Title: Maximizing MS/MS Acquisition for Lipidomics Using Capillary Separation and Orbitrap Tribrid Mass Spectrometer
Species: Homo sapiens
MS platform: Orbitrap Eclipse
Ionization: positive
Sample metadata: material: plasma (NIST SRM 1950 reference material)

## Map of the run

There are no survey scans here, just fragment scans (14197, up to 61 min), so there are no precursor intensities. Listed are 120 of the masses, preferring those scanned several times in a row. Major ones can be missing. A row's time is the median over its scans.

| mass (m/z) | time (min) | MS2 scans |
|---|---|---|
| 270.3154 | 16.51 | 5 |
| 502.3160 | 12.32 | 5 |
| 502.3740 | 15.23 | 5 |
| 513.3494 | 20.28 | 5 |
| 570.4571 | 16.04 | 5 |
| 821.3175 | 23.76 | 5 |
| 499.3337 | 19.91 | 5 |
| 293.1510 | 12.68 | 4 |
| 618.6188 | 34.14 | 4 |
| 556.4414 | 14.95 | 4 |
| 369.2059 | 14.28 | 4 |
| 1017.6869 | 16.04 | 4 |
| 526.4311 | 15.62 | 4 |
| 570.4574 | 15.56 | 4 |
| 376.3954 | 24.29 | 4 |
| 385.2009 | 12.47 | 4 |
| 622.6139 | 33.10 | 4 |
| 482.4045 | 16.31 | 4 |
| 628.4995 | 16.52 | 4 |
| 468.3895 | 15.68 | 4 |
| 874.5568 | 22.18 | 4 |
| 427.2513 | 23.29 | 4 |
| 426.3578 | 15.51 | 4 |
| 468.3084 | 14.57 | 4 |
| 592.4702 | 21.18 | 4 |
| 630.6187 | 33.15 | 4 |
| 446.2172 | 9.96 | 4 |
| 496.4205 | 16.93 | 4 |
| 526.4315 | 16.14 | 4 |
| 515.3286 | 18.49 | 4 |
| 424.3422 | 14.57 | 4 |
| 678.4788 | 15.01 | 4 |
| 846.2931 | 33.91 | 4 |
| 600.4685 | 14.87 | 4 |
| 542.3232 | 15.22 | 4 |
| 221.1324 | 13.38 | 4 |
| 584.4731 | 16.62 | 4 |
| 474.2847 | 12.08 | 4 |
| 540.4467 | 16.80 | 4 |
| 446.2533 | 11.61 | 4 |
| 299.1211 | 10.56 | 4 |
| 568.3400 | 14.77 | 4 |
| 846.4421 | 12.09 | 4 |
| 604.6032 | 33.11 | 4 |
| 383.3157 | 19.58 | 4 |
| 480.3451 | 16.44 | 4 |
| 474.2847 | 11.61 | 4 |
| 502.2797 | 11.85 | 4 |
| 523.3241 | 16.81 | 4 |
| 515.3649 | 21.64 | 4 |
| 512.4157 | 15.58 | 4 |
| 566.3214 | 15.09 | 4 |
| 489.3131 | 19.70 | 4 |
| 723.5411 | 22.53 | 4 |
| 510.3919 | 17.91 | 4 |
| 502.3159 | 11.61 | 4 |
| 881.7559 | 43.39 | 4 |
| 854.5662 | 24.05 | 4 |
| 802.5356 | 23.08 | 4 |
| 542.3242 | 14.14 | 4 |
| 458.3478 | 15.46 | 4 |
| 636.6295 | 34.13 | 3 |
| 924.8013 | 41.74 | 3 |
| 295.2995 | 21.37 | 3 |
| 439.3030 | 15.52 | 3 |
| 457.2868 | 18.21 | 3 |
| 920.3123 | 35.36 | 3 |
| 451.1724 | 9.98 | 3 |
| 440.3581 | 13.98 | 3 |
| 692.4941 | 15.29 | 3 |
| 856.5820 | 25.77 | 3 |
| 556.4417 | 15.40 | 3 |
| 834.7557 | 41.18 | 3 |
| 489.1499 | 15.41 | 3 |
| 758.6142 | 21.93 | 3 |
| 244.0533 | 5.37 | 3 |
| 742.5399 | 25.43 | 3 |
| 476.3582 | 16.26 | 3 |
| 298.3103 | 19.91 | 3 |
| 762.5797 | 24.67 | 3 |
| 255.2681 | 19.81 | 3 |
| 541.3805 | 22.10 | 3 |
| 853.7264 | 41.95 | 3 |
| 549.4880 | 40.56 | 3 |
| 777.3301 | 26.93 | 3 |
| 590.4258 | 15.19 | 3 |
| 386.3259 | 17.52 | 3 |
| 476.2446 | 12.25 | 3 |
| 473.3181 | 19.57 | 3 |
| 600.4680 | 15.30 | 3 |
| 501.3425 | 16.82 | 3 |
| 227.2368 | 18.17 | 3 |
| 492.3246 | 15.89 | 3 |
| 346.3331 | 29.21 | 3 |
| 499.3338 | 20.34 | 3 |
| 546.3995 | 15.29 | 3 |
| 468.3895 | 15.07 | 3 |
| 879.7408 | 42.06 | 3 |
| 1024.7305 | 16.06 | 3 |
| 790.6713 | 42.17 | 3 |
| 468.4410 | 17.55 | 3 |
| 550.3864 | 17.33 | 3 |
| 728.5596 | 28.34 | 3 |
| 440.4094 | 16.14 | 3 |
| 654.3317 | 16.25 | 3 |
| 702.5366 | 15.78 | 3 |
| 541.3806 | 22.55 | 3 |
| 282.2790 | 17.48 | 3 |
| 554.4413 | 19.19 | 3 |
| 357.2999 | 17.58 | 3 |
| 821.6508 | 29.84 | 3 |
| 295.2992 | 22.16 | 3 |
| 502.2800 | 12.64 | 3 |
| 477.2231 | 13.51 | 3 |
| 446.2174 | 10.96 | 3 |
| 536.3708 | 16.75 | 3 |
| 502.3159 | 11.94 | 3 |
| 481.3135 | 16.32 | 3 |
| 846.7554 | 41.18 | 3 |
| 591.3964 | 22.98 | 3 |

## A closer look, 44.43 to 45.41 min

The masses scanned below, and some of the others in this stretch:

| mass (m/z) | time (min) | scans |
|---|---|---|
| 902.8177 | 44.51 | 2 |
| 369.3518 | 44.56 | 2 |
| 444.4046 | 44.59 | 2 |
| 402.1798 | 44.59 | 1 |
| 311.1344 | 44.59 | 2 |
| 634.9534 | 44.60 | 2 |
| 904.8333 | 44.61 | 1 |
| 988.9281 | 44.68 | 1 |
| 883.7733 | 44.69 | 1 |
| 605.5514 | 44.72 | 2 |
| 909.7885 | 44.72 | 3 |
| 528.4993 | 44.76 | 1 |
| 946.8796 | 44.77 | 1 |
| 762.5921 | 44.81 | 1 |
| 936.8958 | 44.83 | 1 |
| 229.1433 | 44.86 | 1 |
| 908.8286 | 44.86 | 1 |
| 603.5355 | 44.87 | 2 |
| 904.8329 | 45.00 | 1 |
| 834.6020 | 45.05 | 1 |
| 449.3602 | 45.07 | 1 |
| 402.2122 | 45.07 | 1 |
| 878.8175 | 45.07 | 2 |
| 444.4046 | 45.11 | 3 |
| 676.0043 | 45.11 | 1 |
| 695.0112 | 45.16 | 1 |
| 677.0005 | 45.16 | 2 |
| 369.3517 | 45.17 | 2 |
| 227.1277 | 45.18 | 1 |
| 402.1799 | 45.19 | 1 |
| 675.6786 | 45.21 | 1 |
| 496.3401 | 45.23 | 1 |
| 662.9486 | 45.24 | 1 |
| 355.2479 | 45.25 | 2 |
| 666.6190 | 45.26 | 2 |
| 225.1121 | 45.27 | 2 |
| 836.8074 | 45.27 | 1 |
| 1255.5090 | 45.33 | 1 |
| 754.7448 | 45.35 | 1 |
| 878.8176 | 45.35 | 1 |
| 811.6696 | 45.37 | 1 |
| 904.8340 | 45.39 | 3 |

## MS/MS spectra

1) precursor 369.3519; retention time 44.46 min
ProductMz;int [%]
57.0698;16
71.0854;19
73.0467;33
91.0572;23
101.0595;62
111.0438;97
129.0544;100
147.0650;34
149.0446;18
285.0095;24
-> The ion is C27H45+. May be an in-source fragment. Much of the strong signal is not assigned to this ion.

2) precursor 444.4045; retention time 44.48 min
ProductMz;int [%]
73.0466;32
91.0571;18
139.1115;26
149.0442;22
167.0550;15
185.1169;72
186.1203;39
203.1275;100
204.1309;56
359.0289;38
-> Likely formula C26H50O4 ([M+NH4]+, ion C26H54NO4+). Much of the strong signal is not assigned to this ion.

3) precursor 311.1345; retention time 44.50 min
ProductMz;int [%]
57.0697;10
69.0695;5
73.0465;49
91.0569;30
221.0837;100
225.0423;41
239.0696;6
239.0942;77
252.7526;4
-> Likely siloxane background ion. (p = 0.95)

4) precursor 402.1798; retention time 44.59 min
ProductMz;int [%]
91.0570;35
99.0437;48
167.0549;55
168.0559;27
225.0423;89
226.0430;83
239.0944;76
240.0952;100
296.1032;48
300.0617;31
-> Low-mass fragments fit 99.0437 C5H7O2+.

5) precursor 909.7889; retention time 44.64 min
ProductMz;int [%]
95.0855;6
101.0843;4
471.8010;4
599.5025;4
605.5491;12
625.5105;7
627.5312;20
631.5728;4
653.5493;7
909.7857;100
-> Likely formula C57H106O6 ([M+Na]+, ion C57H106NaO6+). A better scan would help confirm this. (p = 0.89).
Peaks:
  95.0855: C7H11+
  599.5025: C39H67O4+
  605.5491: C39H73O4+
  909.7857: precursor

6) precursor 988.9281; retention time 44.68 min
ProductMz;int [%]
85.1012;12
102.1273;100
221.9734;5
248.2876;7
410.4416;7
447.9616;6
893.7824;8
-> Tentative composition C63H122NO6+. (p = 0.78).
Peaks:
  85.1012: C6H13+

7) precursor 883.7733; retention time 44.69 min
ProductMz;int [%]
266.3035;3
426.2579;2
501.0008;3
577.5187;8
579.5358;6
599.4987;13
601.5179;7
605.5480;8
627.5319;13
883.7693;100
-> Likely formula C55H104O6 ([M+Na]+, ion C55H104NaO6+). (p = 0.96). Class: Glycerolipids.
Peaks:
  577.5187: C37H69O4+
  599.4987: C37H68NaO4+
  601.5179: C39H69O4+
  627.5319: C39H72NaO4+
  883.7693: precursor

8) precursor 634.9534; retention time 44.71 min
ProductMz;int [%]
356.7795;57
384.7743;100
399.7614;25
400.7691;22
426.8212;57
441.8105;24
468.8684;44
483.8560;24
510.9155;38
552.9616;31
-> Likely inorganic or metal-containing ion. (p = 0.80)

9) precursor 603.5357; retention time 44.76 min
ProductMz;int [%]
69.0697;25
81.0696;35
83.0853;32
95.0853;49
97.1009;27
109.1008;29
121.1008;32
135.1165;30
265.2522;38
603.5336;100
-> Likely formula C39H72O5 ([M+H-H2O]+, ion C39H71O4+). (p = 0.93). Class: Glycerolipids.
Peaks:
  69.0697: C5H9+
  81.0696: C6H9+
  83.0853: C6H11+
  95.0853: C7H11+
  97.1009: C7H13+
  109.1008: C8H13+
  121.1008: C9H13+
  135.1165: C10H15+
  265.2522: C18H33O+
  603.5336: precursor

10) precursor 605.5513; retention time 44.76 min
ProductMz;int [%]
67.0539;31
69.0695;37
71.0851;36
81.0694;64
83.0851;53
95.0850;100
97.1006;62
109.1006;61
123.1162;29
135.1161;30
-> The ion is C39H73O4+. (p = 0.99). Class: Glycerolipids.
Peaks:
  67.0539: C5H7+
  69.0695: C5H9+
  71.0851: C5H11+
  81.0694: C6H9+
  83.0851: C6H11+
  95.0850: C7H11+
  97.1006: C7H13+
  109.1006: C8H13+
  123.1162: C9H15+
  135.1161: C10H15+

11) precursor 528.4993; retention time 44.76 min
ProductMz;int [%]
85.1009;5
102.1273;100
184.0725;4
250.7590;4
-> Ranked ion formulas (unconfirmed): C32H66NO4+, score 0.74. Low-mass fragments fit 102.1273 C6H16N+, 85.1009 C6H13+.

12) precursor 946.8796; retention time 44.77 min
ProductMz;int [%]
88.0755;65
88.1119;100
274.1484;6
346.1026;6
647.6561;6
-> Tentative composition C60H116NO6+. (p = 0.85)

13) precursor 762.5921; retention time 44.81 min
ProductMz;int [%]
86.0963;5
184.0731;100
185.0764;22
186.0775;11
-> Probably PC 34:1, C42H82NO8P, as [M+H]+. What was isolated is the M+2 isotope of that ion. (p = 0.81)

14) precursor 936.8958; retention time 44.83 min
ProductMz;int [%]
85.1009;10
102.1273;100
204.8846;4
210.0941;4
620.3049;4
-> Tentative composition C59H118NO6+. (p = 0.84). Class: Glycerolipids.
Peaks:
  85.1009: C6H13+

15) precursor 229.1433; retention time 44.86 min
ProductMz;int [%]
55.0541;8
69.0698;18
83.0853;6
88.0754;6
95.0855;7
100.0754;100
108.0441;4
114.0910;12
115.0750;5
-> Tentative composition C12H21O4+. Another ion of the same compound would help confirm this. Much of the strong signal is not assigned to this ion.

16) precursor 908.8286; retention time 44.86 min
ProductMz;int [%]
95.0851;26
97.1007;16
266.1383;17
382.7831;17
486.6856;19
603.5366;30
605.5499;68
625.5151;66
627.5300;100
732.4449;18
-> Low-mass fragments fit 97.1007 C7H13+, 95.0851 C7H11+.

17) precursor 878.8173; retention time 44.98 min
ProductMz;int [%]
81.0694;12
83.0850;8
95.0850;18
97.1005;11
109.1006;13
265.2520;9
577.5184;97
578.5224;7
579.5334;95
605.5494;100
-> triacylglycerol; TG 52:1; C55H104O6; [M+NH4]+. Sum composition; the individual chains are not resolved.
Peaks:
  81.0694: C6H9+
  83.0850: C6H11+
  95.0850: C7H11+
  97.1005: C7H13+
  109.1006: C8H13+
  265.2520: C18H33O+
  577.5184: C37H69O4+
  579.5334: C37H71O4+
  605.5494: C39H73O4+

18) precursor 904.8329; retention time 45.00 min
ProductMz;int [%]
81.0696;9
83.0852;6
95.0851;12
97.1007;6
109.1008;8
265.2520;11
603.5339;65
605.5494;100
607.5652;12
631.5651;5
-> triacylglycerol; TG 54:2; C57H106O6; [M+NH4]+.
Peaks:
  81.0696: C6H9+
  83.0852: C6H11+
  95.0851: C7H11+
  97.1007: C7H13+
  109.1008: C8H13+
  265.2520: C18H33O+
  603.5339: C39H71O4+
  605.5494: C39H73O4+
  607.5652: C39H75O4+
  631.5651: C41H75O4+

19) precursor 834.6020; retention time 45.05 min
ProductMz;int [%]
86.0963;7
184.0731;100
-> phosphatidylcholine; PC 40:6; C48H84NO8P; [M+H]+.
Peaks:
  86.0963: C5H12N+
  184.0731: C5H15NO4P+

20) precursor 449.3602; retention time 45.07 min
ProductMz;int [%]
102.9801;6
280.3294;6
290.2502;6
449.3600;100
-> The ion is C26H50NaO4+. Another ion of the same compound would help confirm this.

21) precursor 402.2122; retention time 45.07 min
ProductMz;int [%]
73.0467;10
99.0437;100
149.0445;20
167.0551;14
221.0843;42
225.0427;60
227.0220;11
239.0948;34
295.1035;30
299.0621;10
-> Likely siloxane background ion. (p = 0.95)

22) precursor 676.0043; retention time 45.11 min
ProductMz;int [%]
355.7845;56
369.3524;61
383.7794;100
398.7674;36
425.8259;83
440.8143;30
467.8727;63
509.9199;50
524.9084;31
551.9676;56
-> Likely inorganic or metal-containing ion. (p = 0.80)

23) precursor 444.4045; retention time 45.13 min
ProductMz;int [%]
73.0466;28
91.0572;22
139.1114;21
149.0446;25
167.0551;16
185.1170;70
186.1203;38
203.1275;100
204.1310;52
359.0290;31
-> Likely formula C26H50O4 ([M+NH4]+, ion C26H54NO4+). Much of the strong signal is not assigned to this ion.

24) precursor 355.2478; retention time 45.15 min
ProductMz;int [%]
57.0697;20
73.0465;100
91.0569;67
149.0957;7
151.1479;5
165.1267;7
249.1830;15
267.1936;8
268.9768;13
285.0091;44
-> Likely siloxane background ion. (p = 0.95)

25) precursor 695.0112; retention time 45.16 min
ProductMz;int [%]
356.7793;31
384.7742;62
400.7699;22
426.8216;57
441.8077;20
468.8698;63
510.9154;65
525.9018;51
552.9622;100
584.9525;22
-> Likely inorganic or metal-containing ion. (p = 0.80)

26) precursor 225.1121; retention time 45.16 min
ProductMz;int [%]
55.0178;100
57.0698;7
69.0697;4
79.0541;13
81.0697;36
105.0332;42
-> The ion is C12H17O4+. (p = 0.99).
Peaks:
  55.0178: C3H3O+
  57.0698: C4H9+
  69.0697: C5H9+
  79.0541: C6H7+
  81.0697: C6H9+
  105.0332: C7H5O+

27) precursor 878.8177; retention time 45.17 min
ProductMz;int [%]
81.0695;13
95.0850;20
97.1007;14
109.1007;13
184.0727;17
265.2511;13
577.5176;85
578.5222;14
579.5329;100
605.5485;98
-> Level 3: TG 52:1 | C55H104O6 | [M+NH4]+.
Peaks:
  81.0695: C6H9+
  95.0850: C7H11+
  97.1007: C7H13+
  109.1007: C8H13+
  265.2511: C18H33O+
  577.5176: C37H69O4+
  579.5329: C37H71O4+
  605.5485: C39H73O4+

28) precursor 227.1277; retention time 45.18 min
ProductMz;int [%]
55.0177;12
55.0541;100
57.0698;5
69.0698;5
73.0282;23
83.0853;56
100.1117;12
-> The ion is C12H19O4+. (p = 1.00).
Peaks:
  55.0177: C3H3O+
  55.0541: C4H7+
  57.0698: C4H9+
  69.0698: C5H9+
  73.0282: C3H5O2+
  83.0853: C6H11+

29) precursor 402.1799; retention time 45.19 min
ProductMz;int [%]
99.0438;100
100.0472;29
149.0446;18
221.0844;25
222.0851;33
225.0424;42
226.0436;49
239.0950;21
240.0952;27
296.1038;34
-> Low-mass fragments fit 99.0438 C5H7O2+.

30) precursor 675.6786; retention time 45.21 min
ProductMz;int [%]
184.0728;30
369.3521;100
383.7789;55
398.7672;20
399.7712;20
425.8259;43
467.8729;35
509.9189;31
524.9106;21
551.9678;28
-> Unknown.

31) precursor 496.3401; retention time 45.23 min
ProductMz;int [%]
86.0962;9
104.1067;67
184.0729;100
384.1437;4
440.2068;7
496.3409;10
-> LPC 16:0, C24H50NO7P, [M+H]+; lysophosphatidylcholine by its class-specific fragments.
Peaks:
  86.0962: C5H12N+
  104.1067: C5H14NO+
  184.0729: C5H15NO4P+
  496.3409: precursor

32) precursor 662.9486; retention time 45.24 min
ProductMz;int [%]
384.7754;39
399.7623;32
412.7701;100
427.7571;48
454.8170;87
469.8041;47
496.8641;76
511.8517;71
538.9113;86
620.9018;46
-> Likely inorganic or metal-containing ion. (p = 0.80)

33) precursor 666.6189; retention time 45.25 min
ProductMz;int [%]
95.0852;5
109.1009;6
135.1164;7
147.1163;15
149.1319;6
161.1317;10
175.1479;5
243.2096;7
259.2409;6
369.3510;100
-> CE 18:2, C45H76O2, [M+NH4]+; cholesteryl ester by its class-specific fragments. Double-bond position and branching are not determined.
Peaks:
  95.0852: C7H11+
  109.1009: C8H13+
  135.1164: C10H15+
  147.1163: C11H15+
  149.1319: C11H17+
  161.1317: C12H17+
  175.1479: C13H19+
  243.2096: C18H27+
  259.2409: C19H31+
  369.3510: C27H45+

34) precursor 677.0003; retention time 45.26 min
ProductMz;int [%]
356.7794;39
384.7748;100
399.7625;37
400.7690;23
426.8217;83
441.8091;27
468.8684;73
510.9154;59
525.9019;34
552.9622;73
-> Likely inorganic or metal-containing ion. (p = 0.80)

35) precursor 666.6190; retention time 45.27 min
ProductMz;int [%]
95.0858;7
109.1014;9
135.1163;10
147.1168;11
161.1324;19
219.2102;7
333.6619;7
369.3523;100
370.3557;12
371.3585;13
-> Lipid: CE 18:2 (C45H76O2, [M+NH4]+).
Peaks:
  95.0858: C7H11+
  109.1014: C8H13+
  135.1163: C10H15+
  147.1168: C11H15+
  161.1324: C12H17+
  219.2102: C16H27+

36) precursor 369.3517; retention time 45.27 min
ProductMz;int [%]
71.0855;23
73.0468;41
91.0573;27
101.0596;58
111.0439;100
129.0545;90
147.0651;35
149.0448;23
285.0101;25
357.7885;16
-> The ion is C27H45+. May be an in-source fragment. Much of the strong signal is not assigned to this ion.

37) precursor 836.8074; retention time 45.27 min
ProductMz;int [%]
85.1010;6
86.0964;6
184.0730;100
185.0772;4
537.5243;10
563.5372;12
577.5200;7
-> Low-mass fragments fit 86.0964 C5H12N+, 85.1010 C6H13+.

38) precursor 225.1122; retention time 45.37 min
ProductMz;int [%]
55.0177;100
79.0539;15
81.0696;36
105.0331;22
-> The ion is C12H17O4+. (p = 0.99).
Peaks:
  55.0177: C3H3O+
  79.0539: C6H7+
  81.0696: C6H9+
  105.0331: C7H5O+

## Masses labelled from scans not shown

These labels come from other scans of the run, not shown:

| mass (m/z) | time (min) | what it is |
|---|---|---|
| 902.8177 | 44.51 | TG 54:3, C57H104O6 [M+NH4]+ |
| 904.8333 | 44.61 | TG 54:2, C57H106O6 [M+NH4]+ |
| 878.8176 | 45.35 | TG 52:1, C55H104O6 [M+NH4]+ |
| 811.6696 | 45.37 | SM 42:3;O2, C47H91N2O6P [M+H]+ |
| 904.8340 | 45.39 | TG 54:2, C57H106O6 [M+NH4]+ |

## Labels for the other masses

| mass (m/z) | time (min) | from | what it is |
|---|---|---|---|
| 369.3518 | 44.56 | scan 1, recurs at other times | probably C27H45+ (the spectrum may be mixed) (perhaps background, or a peak's tail) |
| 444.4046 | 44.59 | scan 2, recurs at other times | probably C26H50O4 [M+NH4]+ (the spectrum may be mixed) (perhaps background, or a peak's tail) |
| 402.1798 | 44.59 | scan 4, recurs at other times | no label (perhaps background, or a peak's tail) |
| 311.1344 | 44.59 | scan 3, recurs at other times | probably a siloxane background ion (perhaps background, or a peak's tail) |
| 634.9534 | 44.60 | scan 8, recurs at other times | probably an inorganic or metal-containing ion (perhaps background, or a peak's tail) |
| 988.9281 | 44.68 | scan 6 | tentatively C63H122NO6+ |
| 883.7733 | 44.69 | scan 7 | probably C55H104O6 [M+Na]+ |
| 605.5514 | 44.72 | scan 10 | C39H73O4+ |
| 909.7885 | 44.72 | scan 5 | probably C57H106O6 [M+Na]+ |
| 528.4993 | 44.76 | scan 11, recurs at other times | no label (perhaps background, or a peak's tail) |
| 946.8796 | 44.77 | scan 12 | tentatively C60H116NO6+ |
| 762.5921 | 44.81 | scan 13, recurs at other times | perhaps an isotope peak of C42H83NO8P+ (perhaps background, or a peak's tail) |
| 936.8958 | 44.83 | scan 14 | tentatively C59H118NO6+ |
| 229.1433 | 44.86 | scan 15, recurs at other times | tentatively C12H21O4+ (the spectrum may be mixed) (perhaps background, or a peak's tail) |
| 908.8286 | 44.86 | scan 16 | no label |
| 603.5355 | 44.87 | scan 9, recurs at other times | probably C39H72O5 [M+H-H2O]+ (perhaps background, or a peak's tail) |
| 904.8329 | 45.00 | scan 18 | TG 54:2, C57H106O6 [M+NH4]+ |
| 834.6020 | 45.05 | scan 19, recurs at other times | PC 40:6, C48H84NO8P [M+H]+ (perhaps background, or a peak's tail) |
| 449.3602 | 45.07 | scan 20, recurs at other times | probably C26H50NaO4+ (perhaps background, or a peak's tail) |
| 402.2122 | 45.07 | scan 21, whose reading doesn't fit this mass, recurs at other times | no label (perhaps background, or a peak's tail) |
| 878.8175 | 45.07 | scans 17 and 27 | TG 52:1, C55H104O6 [M+NH4]+ |
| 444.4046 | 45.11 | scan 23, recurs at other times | probably C26H50O4 [M+NH4]+ (the spectrum may be mixed) (perhaps background, or a peak's tail) |
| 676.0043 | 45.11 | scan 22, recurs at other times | probably an inorganic or metal-containing ion (perhaps background, or a peak's tail) |
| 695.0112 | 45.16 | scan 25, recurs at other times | probably an inorganic or metal-containing ion (perhaps background, or a peak's tail) |
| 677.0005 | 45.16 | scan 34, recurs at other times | probably an inorganic or metal-containing ion (perhaps background, or a peak's tail) |
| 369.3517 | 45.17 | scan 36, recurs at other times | probably C27H45+ (the spectrum may be mixed) (perhaps background, or a peak's tail) |
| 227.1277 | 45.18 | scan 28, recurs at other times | C12H19O4+ (perhaps background, or a peak's tail) |
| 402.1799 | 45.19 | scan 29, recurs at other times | no label (perhaps background, or a peak's tail) |
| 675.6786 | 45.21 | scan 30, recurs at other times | no label (perhaps background, or a peak's tail) |
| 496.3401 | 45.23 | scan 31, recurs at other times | LPC 16:0, C24H50NO7P [M+H]+ (perhaps background, or a peak's tail) |
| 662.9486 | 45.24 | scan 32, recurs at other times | probably an inorganic or metal-containing ion (perhaps background, or a peak's tail) |
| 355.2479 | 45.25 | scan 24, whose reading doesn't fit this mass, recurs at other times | no label (perhaps background, or a peak's tail) |
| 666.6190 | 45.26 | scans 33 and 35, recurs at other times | CE 18:2, C45H76O2 [M+NH4]+ (perhaps background, or a peak's tail) |
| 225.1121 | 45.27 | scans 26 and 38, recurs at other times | C12H17O4+ (perhaps background, or a peak's tail) |
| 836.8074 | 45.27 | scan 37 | no label |
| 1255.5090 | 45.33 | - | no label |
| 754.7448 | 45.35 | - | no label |